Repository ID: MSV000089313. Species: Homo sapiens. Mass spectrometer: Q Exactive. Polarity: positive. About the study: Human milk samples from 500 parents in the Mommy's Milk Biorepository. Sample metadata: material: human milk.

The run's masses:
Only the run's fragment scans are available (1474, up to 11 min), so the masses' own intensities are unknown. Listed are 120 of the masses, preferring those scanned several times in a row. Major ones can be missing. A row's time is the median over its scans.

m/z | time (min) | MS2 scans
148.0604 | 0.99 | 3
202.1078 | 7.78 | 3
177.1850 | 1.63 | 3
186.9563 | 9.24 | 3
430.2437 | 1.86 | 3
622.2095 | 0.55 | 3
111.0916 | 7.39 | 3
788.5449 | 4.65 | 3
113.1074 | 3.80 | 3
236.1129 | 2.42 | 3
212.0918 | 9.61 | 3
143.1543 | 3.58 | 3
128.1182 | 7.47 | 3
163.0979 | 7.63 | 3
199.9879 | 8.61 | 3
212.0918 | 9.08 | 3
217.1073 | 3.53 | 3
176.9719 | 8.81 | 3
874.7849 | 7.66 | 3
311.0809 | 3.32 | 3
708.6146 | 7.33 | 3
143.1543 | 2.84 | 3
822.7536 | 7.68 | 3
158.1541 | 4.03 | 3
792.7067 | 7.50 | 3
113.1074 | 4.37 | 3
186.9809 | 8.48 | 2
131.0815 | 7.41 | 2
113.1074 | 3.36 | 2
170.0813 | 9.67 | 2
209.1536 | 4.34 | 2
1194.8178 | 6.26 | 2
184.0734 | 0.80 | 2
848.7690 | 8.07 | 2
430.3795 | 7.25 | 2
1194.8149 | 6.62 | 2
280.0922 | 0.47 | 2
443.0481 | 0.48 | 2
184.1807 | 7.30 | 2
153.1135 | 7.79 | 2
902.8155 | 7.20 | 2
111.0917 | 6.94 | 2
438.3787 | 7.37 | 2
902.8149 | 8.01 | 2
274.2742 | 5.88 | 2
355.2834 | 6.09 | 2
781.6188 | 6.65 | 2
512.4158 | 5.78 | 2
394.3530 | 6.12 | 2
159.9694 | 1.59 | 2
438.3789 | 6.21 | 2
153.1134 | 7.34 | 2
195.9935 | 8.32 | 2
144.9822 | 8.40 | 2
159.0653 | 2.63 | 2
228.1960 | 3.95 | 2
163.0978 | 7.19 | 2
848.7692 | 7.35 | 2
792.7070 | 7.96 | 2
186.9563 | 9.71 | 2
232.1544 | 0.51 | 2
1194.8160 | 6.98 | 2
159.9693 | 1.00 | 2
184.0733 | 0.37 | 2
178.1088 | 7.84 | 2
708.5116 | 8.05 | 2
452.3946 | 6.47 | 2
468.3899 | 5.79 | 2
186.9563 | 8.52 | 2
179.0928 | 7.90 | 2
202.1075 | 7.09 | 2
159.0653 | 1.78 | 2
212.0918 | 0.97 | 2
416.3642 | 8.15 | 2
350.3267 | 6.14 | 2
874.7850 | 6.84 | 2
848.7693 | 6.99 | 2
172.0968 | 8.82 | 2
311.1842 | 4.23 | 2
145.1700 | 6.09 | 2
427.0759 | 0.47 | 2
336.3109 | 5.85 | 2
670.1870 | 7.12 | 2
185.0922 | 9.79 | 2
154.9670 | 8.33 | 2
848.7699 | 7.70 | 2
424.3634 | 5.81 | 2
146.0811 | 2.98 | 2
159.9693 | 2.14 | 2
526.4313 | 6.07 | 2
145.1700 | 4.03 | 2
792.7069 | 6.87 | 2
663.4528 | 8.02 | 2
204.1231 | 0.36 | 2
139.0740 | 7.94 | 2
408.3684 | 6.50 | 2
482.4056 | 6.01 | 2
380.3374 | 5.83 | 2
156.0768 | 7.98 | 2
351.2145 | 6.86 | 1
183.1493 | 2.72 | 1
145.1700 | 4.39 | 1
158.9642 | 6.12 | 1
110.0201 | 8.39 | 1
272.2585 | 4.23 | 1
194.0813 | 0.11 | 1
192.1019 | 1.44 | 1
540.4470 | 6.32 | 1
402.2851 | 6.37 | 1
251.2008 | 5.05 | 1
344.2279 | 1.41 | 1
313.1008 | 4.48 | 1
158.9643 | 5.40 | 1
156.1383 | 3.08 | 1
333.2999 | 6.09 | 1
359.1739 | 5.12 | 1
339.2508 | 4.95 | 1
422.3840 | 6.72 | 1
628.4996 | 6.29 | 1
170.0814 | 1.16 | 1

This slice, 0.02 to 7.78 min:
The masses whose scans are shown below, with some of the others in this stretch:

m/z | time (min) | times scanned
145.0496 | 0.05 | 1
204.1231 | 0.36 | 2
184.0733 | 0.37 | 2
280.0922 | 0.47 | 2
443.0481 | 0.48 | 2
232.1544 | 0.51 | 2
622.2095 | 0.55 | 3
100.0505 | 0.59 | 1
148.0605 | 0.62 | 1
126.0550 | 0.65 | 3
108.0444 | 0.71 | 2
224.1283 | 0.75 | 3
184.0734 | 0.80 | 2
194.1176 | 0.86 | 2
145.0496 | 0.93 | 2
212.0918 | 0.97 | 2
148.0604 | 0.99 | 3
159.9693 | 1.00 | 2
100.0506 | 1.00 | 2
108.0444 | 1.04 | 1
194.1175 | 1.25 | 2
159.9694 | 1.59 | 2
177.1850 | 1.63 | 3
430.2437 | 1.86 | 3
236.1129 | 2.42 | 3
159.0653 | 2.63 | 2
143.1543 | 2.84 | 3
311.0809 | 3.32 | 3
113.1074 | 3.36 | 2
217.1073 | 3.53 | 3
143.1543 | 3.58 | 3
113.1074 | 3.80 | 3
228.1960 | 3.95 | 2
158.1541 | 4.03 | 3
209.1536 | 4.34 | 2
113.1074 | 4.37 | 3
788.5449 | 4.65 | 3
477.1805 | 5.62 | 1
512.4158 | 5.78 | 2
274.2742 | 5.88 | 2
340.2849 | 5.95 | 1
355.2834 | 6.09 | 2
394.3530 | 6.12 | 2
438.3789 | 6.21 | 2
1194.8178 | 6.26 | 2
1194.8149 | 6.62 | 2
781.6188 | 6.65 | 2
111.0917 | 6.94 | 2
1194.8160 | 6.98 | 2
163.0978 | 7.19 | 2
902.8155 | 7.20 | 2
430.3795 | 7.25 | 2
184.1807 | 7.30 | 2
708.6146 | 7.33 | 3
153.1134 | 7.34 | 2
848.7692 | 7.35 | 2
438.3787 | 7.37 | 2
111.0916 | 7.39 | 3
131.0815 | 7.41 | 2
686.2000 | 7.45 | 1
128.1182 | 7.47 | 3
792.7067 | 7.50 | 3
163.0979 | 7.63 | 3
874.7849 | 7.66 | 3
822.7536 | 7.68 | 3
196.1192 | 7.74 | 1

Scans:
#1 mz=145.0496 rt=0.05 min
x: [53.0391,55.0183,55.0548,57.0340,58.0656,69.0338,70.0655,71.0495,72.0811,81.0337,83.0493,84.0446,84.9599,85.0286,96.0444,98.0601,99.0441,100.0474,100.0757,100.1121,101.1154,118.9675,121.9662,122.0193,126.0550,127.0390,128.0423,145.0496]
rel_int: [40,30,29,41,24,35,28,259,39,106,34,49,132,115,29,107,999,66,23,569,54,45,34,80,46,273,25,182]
Composition C6H9O4+; not identified further.

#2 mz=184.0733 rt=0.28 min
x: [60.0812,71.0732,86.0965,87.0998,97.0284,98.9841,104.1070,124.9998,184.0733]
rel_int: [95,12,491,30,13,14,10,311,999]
Phosphocholine, C5H15NO4P, [M]+, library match (level 2). SMILES C[N+](C)(C)CCOP(=O)(O)O. (Organonitrogen compounds)

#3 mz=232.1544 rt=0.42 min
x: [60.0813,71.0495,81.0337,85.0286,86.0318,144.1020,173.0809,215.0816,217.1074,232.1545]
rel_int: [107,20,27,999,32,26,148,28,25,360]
C11H21NO4, seen as [M+H]+: CAR 4:0. Class: acylcarnitine.

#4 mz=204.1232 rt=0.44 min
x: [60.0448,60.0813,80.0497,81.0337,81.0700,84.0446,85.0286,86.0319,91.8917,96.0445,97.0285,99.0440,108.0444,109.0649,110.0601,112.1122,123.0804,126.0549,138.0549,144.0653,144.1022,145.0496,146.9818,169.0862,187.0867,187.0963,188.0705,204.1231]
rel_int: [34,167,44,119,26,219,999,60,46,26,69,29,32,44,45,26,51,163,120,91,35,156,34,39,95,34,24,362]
Composition C9H18NO4+; not identified further.

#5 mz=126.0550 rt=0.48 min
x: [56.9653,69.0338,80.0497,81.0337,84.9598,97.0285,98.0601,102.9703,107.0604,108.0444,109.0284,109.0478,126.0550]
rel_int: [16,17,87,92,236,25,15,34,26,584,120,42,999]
Ion C6H8NO2+, likely [M+H]+ of C6H7NO2; structure open. Class: Phenols.
Ranked candidates for C6H7NO2 [M+H]+:
- 4-aminobenzene-1,3-diol, Nc1ccc(O)cc1O (0.06)
- 4-Aminocatechol, Nc1ccc(O)c(O)c1 (0.06)
- 3-aminobenzene-1,2-diol, Nc1cccc(O)c1O (0.06)
- 2-aminobenzene-1,3-diol, Nc1c(O)cccc1O (0.05)
- aminohydroquinone, Nc1cc(O)ccc1O (0.04)
- other (0.73)

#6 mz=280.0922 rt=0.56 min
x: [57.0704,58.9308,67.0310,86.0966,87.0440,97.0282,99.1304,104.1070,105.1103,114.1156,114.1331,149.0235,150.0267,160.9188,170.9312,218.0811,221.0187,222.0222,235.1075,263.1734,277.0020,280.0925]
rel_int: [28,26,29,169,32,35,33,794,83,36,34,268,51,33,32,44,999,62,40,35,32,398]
Best structure, with high confidence: Glycero-3-phosphocholine, C[N+](C)(C)CCOP(=O)([O-])OCC(O)CO (C8H20NO6P, [M+Na]+). Class: Glycerophospholipids.
Ranked candidates for C8H20NO6P [M+Na]+:
- Glycero-3-phosphocholine, C[N+](C)(C)CCOP(=O)([O-])OCC(O)CO (0.94)
- other (0.06)

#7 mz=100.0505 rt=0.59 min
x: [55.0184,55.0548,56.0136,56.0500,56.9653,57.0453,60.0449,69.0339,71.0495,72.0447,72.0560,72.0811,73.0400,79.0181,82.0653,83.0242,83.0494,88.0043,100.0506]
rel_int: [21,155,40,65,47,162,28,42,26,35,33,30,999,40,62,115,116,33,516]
Ion C3H6N3O+, likely [M+H]+ of C3H5N3O; structure open.
Ranked candidates for C3H5N3O [M+H]+:
- cyanomethylurea, N#CCNC(N)=O (0.13)
- 5-amino-1H-imidazol-4-ol, Nc1[nH]cnc1O (0.07)
- N=C1OC(=N)C1N (in silico) (0.06)
- 4-amino-1,3-dihydroimidazol-2-one, Nc1c[nH]c(=O)[nH]1 (0.05)
- 2,5-dihydro-1H-1,3,5-triazin-6-one, O=C1NC=NCN1 (0.05)
- other (0.64)

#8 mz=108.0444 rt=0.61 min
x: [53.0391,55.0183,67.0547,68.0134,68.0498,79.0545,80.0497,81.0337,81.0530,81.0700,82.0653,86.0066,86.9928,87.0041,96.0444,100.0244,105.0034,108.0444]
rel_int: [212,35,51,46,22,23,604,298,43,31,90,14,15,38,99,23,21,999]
Composition C6H6NO+; not identified further.
Ranked candidates:
- 3-amino-4-hydroxycyclohexa-2,5-dien-1-one, NC1=CC(=O)C=CC1O as [M+H-H2O]+ (0.18)
- Pyridine-3-carbaldehyde, O=Cc1cccnc1 as [M+H]+ (0.05)
- other (0.77)

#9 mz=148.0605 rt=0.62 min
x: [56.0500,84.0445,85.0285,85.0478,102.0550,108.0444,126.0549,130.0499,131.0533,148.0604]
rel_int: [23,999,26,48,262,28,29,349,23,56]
Neutral formula C5H9NO4 ([M+H]+); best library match glutamic acid, SMILES NC(CCC(=O)O)C(=O)O. Class: Carboxylic acids and derivatives.

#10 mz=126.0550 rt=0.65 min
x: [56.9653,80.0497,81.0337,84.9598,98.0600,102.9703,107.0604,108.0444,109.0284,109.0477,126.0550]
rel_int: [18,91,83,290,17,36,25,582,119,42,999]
Ion C6H8NO2+, likely [M+H]+ of C6H7NO2; structure open. Class: Phenols.
Ranked candidates for C6H7NO2 [M+H]+:
- 4-aminobenzene-1,3-diol, Nc1ccc(O)cc1O (0.06)
- 4-Aminocatechol, Nc1ccc(O)c(O)c1 (0.06)
- 3-aminobenzene-1,2-diol, Nc1cccc(O)c1O (0.06)
- 2-aminobenzene-1,3-diol, Nc1c(O)cccc1O (0.05)
- aminohydroquinone, Nc1cc(O)ccc1O (0.04)
- other (0.73)

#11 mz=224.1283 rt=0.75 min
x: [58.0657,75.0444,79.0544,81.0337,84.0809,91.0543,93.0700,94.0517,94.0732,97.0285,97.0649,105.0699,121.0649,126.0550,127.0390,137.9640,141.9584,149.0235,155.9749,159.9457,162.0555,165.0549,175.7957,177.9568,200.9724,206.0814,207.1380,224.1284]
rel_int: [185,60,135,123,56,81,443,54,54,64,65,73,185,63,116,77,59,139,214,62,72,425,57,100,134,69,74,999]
Composition C12H18NO3+; not identified further.

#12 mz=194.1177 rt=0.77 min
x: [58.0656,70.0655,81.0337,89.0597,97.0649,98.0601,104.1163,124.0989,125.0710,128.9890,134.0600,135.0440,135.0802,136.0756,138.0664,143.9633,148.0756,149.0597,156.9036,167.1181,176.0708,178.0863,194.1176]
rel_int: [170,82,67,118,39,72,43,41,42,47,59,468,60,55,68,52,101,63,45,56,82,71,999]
Composition C11H16NO2+; not identified further.
Ranked candidates:
- (3-carboxyphenyl)methyl-trimethylazanium, C[N+](C)(C)Cc1cccc(C(=O)O)c1 as [M]+ (0.21)
- (4-carboxyphenyl)methyl-trimethylazanium, C[N+](C)(C)Cc1ccc(C(=O)O)cc1 as [M]+ (0.15)
- 1,3-Benzodioxolylbutanamine, CCC(N)Cc1ccc2c(c1)OCO2 as [M+H]+ (0.08)
- C[N+](C)(C)Cc1ccc2c(c1)OCO2 as [M]+ (in silico) (0.03)
- other (0.53)

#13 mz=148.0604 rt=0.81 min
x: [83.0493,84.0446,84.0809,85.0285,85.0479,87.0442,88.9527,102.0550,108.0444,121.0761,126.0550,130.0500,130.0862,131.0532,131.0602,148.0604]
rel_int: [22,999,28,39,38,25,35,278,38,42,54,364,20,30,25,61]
C5H9NO4, seen as [M+H]+. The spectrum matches glutamic acid, NC(CCC(=O)O)C(=O)O (MSI level 2). (Organic acids and derivatives > Carboxylic acids and derivatives)

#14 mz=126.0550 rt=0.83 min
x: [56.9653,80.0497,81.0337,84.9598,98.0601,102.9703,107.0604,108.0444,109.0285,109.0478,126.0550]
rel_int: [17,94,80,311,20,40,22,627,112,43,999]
Ion C6H8NO2+, likely [M+H]+ of C6H7NO2; structure open. Class: Phenols.
Ranked candidates for C6H7NO2 [M+H]+:
- 4-aminobenzene-1,3-diol, Nc1ccc(O)cc1O (0.06)
- 4-Aminocatechol, Nc1ccc(O)c(O)c1 (0.06)
- 3-aminobenzene-1,2-diol, Nc1cccc(O)c1O (0.06)
- 2-aminobenzene-1,3-diol, Nc1c(O)cccc1O (0.05)
- aminohydroquinone, Nc1cc(O)ccc1O (0.04)
- other (0.73)

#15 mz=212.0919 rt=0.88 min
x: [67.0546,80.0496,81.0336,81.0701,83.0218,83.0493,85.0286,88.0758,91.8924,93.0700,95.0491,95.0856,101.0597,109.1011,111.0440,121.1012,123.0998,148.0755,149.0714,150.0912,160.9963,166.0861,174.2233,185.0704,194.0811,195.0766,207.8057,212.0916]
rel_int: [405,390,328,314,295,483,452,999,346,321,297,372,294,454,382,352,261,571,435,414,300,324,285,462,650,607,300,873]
Composition C10H14NO4+; not identified further.
Ranked candidates for C10H13NO4 [M+H]+:
- 2-[2-formyl-5-(hydroxymethyl)pyrrol-1-yl]butanoic acid, CCC(C(=O)O)n1c(C=O)ccc1CO (0.06)
- 2-(3-pyrrol-1-ylpropyl)propanedioic acid, O=C(O)C(CCCn1cccc1)C(=O)O (0.04)
- other (0.90)

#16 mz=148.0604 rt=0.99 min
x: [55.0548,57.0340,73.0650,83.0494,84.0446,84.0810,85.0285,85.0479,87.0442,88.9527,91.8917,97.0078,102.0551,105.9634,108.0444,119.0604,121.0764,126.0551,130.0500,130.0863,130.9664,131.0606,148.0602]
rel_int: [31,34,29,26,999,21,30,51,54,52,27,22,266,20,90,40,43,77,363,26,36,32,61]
Best structure, with high confidence: glutamic acid, NC(CCC(=O)O)C(=O)O (C5H9NO4, [M+H]+). Class: Carboxylic acids and derivatives.
Ranked candidates for C5H9NO4 [M+H]+:
- glutamic acid, NC(CCC(=O)O)C(=O)O (0.90)
- other (0.10)

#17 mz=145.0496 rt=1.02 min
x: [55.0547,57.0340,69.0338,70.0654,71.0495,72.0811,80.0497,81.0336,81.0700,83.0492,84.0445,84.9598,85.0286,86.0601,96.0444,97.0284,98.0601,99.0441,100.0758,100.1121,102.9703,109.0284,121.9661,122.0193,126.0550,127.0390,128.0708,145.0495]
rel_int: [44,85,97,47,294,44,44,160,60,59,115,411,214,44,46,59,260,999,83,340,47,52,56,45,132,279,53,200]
Composition C6H9O4+; not identified further.

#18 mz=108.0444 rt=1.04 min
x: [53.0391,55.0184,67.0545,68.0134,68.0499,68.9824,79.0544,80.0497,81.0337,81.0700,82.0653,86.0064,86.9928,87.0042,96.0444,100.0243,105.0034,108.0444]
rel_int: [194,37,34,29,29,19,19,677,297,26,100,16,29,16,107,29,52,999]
Composition C6H6NO+; not identified further.
Ranked candidates:
- 3-amino-4-hydroxycyclohexa-2,5-dien-1-one, NC1=CC(=O)C=CC1O as [M+H-H2O]+ (0.18)
- Pyridine-3-carbaldehyde, O=Cc1cccnc1 as [M+H]+ (0.05)
- other (0.77)

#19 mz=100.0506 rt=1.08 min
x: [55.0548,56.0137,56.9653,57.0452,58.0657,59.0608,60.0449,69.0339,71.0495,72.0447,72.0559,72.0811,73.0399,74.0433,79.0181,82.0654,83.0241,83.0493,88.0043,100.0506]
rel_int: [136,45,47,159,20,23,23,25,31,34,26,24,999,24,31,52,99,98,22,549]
Ion C3H6N3O+, likely [M+H]+ of C3H5N3O; structure open.
Ranked candidates for C3H5N3O [M+H]+:
- cyanomethylurea, N#CCNC(N)=O (0.13)
- 5-amino-1H-imidazol-4-ol, Nc1[nH]cnc1O (0.07)
- N=C1OC(=N)C1N (in silico) (0.06)
- 4-amino-1,3-dihydroimidazol-2-one, Nc1c[nH]c(=O)[nH]1 (0.05)
- 2,5-dihydro-1H-1,3,5-triazin-6-one, O=C1NC=NCN1 (0.05)
- other (0.64)

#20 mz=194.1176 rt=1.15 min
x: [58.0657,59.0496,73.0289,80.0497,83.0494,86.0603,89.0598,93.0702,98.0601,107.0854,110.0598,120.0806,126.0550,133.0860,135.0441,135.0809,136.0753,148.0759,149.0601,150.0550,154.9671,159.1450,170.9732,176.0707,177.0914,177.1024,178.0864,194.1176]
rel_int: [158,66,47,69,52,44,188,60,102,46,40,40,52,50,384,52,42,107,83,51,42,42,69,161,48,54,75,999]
Composition C11H16NO2+; not identified further.
Ranked candidates:
- (3-carboxyphenyl)methyl-trimethylazanium, C[N+](C)(C)Cc1cccc(C(=O)O)c1 as [M]+ (0.21)
- (4-carboxyphenyl)methyl-trimethylazanium, C[N+](C)(C)Cc1ccc(C(=O)O)cc1 as [M]+ (0.15)
- 1,3-Benzodioxolylbutanamine, CCC(N)Cc1ccc2c(c1)OCO2 as [M+H]+ (0.08)
- C[N+](C)(C)Cc1ccc2c(c1)OCO2 as [M]+ (in silico) (0.03)
- other (0.53)

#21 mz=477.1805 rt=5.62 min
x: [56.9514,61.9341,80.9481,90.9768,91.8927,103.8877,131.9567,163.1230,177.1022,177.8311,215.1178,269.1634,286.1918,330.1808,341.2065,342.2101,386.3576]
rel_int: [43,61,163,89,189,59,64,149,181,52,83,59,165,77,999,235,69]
Fragments with one fitting formula: 163.1230 C10H15N2+. Tentative formulas, best first: C18H35N2NaO7PS+, score 0.12. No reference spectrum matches.

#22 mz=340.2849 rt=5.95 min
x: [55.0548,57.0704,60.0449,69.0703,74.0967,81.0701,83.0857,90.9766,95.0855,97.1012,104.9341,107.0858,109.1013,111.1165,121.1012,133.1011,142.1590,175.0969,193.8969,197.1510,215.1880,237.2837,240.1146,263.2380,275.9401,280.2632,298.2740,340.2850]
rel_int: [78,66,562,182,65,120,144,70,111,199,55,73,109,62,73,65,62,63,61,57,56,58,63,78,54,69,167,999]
Precursor loses C2H2O to 298.2740, C2H4O2 to 280.2632. Tentative composition C20H38NO3+. This scan alone may not settle the call.

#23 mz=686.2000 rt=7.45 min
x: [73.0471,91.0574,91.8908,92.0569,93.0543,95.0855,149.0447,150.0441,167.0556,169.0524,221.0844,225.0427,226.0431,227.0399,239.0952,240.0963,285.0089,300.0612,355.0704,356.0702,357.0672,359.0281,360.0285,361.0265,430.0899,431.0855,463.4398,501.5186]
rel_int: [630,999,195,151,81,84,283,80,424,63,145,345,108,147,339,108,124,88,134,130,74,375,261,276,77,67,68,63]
Likely siloxane background ion.

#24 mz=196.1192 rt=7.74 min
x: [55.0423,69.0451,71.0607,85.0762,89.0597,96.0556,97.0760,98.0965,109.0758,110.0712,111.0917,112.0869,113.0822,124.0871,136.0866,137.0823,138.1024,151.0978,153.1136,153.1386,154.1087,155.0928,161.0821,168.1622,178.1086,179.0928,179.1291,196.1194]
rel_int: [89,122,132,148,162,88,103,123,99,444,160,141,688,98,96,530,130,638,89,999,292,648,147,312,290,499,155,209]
Precursor loses NH3 to 179.0928, H2O to 178.1086, C2H2O to 154.1087, CH3NO to 151.0978. Composition C8H14N5O+; not identified further.

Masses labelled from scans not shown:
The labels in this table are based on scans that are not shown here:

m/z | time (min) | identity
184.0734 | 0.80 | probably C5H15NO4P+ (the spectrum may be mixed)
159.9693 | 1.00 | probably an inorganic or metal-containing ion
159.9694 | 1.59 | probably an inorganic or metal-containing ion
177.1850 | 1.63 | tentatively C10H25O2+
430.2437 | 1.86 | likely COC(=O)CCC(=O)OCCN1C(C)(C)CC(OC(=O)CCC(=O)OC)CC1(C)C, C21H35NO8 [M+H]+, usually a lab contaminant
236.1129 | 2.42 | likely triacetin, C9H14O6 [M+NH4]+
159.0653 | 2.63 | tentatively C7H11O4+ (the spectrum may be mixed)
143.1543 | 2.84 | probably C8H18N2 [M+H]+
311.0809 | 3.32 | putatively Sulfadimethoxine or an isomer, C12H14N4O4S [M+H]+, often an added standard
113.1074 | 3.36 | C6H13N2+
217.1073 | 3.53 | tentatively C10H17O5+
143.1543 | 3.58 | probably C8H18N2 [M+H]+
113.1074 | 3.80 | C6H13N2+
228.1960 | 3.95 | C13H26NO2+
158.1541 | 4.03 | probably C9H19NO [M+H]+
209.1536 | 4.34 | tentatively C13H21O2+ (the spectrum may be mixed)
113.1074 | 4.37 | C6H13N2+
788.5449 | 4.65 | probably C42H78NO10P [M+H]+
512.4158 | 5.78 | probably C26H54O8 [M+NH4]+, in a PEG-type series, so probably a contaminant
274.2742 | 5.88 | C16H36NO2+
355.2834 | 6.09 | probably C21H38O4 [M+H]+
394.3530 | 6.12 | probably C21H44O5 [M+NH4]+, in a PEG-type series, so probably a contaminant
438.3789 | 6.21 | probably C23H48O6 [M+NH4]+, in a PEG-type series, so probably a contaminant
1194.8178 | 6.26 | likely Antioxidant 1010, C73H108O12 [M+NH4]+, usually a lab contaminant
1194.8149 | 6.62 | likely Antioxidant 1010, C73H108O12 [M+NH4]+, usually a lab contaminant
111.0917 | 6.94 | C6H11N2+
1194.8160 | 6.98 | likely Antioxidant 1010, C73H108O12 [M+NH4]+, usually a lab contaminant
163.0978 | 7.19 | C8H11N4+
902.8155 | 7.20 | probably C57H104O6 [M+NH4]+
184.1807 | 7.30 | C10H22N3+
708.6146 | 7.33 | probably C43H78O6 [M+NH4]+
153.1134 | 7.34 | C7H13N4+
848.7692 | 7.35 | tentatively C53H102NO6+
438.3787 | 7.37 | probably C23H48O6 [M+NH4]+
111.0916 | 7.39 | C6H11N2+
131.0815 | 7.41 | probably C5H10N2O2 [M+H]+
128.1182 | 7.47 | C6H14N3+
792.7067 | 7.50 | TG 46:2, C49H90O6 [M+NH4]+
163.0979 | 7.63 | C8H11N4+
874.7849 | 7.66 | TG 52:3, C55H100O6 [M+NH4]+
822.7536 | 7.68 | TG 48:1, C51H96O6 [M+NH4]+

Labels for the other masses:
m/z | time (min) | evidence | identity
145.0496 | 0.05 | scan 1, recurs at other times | C6H9O4+ (perhaps background, or a peak's tail)
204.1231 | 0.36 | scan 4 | C9H18NO4+
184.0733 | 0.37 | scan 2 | putatively Phosphocholine, C5H15NO4P [M]+
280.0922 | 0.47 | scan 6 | Glycero-3-phosphocholine, C8H20NO6P [M+Na]+
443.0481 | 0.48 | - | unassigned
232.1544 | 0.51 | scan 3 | putatively CAR 4:0, C11H21NO4 [M+H]+
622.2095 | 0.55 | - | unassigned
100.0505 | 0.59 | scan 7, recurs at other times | probably C3H5N3O [M+H]+ (perhaps background, or a peak's tail)
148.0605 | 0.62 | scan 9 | putatively glutamic acid, C5H9NO4 [M+H]+
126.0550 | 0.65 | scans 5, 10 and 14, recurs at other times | probably C6H7NO2 [M+H]+ (perhaps background, or a peak's tail)
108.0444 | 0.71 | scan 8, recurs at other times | C6H6NO+ (perhaps background, or a peak's tail)
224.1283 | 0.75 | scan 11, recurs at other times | C12H18NO3+ (perhaps background, or a peak's tail)
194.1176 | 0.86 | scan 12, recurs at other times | C11H16NO2+ (perhaps background, or a peak's tail)
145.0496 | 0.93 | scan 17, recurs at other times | C6H9O4+ (perhaps background, or a peak's tail)
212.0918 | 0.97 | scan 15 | C10H14NO4+
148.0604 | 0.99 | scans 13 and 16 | putatively glutamic acid, C5H9NO4 [M+H]+
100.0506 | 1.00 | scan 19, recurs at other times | probably C3H5N3O [M+H]+ (perhaps background, or a peak's tail)
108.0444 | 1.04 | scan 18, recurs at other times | C6H6NO+ (perhaps background, or a peak's tail)
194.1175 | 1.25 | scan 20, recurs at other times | C11H16NO2+ (perhaps background, or a peak's tail)
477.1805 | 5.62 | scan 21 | unassigned
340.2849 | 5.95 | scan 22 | tentatively C20H38NO3+
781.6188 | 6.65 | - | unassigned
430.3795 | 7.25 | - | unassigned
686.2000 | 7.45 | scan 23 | probably a siloxane background ion
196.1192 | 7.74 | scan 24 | C8H14N5O+